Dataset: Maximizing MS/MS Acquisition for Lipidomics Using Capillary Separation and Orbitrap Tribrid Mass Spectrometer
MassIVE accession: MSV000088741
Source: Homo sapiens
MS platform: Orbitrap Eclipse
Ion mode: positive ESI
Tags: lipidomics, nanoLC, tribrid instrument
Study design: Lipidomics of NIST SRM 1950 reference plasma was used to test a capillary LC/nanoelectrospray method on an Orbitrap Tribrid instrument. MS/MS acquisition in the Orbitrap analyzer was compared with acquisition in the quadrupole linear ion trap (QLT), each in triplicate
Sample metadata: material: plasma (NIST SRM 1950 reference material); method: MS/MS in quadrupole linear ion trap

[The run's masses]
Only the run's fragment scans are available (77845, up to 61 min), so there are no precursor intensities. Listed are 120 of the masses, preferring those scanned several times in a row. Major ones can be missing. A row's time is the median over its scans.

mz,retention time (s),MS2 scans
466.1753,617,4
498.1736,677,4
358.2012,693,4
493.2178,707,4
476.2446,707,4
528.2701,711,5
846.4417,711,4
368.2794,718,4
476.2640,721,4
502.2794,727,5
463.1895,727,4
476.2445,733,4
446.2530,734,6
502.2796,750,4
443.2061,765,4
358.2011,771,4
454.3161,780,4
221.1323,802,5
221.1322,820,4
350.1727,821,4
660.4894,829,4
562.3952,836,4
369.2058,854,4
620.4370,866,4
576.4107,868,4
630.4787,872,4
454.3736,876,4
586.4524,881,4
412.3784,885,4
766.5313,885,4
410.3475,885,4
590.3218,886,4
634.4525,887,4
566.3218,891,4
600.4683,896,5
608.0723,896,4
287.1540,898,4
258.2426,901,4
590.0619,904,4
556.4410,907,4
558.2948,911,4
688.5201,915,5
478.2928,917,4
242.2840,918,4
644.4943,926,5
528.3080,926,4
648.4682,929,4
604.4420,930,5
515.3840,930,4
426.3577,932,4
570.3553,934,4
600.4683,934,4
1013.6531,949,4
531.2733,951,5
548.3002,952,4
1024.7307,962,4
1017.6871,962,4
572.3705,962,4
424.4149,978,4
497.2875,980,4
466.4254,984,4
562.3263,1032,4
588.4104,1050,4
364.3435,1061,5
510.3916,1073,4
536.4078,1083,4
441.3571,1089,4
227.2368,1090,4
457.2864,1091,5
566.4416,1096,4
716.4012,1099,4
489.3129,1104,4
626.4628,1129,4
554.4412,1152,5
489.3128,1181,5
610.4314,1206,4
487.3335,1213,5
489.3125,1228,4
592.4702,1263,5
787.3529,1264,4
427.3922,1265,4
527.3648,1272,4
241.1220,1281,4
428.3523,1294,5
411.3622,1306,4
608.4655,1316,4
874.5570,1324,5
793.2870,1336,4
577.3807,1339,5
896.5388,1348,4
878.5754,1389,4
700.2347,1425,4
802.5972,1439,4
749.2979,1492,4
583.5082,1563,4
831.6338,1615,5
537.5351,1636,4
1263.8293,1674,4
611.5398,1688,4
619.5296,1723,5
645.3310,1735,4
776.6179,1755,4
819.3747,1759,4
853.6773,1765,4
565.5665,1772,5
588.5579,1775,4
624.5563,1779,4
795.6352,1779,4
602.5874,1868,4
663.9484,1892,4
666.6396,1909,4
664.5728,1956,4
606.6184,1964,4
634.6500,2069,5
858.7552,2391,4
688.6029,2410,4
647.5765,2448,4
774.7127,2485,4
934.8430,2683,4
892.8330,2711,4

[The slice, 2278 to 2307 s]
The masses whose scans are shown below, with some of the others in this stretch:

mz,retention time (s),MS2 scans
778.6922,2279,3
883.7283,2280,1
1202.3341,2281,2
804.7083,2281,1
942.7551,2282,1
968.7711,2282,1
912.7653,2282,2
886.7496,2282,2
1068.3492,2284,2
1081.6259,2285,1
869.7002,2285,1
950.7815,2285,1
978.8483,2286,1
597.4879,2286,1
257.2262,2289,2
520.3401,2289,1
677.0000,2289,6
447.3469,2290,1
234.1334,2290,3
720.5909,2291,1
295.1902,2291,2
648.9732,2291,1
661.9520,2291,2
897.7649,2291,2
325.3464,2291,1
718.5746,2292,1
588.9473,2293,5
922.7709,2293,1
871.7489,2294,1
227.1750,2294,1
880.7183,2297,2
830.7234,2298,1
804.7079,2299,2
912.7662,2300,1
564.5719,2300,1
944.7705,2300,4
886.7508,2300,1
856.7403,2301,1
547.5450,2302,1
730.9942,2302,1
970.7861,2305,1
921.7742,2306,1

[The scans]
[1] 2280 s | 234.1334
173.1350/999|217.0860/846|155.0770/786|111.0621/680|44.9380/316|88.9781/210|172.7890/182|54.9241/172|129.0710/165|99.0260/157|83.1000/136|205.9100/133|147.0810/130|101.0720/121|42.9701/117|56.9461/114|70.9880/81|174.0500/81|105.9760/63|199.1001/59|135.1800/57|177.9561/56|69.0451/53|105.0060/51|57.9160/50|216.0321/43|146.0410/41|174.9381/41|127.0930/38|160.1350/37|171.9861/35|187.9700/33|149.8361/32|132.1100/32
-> Best ion formula, uncertain: C10H20NO5+. This scan alone may not settle the call. Some main peaks are unassigned, so the spectrum may be mixed.

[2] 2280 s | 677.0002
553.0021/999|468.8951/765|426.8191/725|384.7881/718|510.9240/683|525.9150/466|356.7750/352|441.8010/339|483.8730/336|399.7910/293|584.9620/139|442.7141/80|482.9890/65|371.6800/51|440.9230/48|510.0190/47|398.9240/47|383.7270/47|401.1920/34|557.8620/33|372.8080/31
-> Likely inorganic or metal-containing ion. (p = 0.65)

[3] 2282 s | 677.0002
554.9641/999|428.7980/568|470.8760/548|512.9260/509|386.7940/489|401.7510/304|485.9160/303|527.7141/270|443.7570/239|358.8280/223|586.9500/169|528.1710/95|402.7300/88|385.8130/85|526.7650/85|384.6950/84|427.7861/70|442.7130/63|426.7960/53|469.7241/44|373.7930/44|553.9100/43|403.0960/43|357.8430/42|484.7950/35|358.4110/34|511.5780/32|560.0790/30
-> Likely inorganic or metal-containing ion. (p = 0.65)

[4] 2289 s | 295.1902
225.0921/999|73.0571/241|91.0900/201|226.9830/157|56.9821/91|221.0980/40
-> Likely siloxane background ion. This scan alone may not settle the call. (p = 0.93)

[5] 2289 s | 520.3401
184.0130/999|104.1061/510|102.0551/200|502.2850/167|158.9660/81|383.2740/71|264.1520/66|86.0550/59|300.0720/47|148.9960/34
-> C26H51NO7P+; most likely C26H50NO7P as [M+H]+. No structure assigned. (p = 0.81) Class: Glycerophospholipids.

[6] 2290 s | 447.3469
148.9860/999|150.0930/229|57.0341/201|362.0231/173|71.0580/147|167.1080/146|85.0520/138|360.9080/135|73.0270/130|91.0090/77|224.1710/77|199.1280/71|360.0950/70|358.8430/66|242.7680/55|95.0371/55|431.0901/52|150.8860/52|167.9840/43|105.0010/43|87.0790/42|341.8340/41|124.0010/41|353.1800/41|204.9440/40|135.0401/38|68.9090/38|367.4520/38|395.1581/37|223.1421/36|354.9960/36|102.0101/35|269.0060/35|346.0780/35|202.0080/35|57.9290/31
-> Best ion formula, uncertain: C28H47O4+. Some main peaks are unassigned, so the spectrum may be mixed.

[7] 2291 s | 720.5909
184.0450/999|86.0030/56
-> The ion is C40H83NO7P+.

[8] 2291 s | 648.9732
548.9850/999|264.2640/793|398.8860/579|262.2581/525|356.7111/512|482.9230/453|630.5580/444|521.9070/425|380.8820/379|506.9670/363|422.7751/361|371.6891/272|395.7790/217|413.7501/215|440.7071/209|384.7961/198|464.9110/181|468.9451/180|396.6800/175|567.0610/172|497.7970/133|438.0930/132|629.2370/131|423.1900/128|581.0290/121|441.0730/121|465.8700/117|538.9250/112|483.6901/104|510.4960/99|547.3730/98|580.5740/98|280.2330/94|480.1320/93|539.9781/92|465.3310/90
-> Likely inorganic or metal-containing ion. (p = 0.65)

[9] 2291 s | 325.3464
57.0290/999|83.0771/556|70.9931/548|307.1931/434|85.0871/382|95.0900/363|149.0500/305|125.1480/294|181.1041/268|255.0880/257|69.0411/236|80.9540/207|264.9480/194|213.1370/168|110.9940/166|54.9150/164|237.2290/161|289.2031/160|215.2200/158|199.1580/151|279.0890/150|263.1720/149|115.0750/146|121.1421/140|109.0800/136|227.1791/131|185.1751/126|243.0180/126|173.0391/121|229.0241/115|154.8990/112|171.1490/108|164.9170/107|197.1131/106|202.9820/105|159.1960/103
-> No annotation.

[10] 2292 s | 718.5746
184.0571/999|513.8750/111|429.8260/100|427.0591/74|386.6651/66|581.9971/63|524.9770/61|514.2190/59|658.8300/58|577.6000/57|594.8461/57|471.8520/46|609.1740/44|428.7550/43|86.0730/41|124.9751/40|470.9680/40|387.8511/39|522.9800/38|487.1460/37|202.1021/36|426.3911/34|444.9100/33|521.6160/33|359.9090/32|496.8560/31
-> Best ion formula, uncertain: C40H81NO7P+.

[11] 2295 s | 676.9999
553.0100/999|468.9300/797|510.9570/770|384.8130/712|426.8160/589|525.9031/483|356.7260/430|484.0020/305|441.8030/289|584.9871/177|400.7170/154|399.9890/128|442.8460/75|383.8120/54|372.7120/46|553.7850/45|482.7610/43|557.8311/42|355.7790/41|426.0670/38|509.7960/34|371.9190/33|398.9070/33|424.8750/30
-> Likely inorganic or metal-containing ion. (p = 0.65)

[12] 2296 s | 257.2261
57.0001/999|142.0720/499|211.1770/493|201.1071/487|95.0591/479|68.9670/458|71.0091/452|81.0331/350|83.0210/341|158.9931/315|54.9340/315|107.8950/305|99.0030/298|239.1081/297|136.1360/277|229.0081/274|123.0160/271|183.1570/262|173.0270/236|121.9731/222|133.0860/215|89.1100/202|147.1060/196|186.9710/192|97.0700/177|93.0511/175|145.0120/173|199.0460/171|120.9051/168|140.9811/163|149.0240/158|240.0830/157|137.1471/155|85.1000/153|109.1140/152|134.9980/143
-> No confident match or formula.

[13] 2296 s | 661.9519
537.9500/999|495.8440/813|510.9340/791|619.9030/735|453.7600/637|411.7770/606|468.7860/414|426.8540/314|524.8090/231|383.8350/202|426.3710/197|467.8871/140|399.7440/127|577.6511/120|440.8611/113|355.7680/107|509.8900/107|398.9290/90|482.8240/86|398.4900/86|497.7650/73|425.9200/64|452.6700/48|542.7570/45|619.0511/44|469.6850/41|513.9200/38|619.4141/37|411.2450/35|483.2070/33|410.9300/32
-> Likely inorganic or metal-containing ion. (p = 0.65)

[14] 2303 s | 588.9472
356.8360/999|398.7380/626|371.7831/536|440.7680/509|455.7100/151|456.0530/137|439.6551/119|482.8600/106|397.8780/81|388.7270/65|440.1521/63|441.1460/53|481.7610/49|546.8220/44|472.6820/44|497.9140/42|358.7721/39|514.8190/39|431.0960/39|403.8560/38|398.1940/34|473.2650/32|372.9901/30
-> Likely inorganic or metal-containing ion. (p = 0.65)

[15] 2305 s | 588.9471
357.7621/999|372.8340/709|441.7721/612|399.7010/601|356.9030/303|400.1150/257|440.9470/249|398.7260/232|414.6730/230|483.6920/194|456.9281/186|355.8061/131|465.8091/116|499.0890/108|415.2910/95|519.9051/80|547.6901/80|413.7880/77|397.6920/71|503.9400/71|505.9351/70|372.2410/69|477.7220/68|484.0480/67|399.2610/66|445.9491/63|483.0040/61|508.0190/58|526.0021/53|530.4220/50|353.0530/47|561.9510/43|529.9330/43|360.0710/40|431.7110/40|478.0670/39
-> Likely inorganic or metal-containing ion. (p = 0.65)

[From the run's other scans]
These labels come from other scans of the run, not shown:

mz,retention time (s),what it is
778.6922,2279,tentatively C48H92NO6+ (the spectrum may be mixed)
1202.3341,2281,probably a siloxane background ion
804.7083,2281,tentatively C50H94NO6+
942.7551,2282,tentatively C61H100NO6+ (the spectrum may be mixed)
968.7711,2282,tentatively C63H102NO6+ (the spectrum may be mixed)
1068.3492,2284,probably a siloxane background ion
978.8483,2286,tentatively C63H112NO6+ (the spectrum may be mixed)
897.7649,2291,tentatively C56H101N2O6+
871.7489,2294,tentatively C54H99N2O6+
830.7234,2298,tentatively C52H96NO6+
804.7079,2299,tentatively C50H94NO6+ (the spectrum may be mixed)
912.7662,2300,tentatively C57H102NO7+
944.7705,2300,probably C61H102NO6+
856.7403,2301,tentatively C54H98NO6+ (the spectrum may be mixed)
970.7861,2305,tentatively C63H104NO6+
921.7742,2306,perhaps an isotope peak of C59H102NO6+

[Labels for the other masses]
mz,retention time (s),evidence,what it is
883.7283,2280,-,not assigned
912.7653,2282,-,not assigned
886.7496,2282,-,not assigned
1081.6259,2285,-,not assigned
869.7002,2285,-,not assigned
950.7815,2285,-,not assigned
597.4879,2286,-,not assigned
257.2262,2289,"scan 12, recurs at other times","not assigned (perhaps background, or a peak's tail)"
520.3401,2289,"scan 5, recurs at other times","probably C26H50NO7P [M+H]+ (perhaps background, or a peak's tail)"
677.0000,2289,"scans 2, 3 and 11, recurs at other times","probably an inorganic or metal-containing ion (perhaps background, or a peak's tail)"
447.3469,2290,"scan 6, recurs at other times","tentatively C28H47O4+ (the spectrum may be mixed) (perhaps background, or a peak's tail)"
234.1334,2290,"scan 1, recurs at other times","tentatively C10H20NO5+ (the spectrum may be mixed) (perhaps background, or a peak's tail)"
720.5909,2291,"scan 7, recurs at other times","probably C40H83NO7P+ (perhaps background, or a peak's tail)"
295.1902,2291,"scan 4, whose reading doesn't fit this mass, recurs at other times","not assigned (perhaps background, or a peak's tail)"
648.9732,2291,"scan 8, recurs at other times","probably an inorganic or metal-containing ion (perhaps background, or a peak's tail)"
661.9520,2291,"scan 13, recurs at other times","probably an inorganic or metal-containing ion (perhaps background, or a peak's tail)"
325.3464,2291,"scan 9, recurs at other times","not assigned (perhaps background, or a peak's tail)"
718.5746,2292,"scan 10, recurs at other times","tentatively C40H81NO7P+ (perhaps background, or a peak's tail)"
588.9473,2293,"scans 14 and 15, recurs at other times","probably an inorganic or metal-containing ion (perhaps background, or a peak's tail)"
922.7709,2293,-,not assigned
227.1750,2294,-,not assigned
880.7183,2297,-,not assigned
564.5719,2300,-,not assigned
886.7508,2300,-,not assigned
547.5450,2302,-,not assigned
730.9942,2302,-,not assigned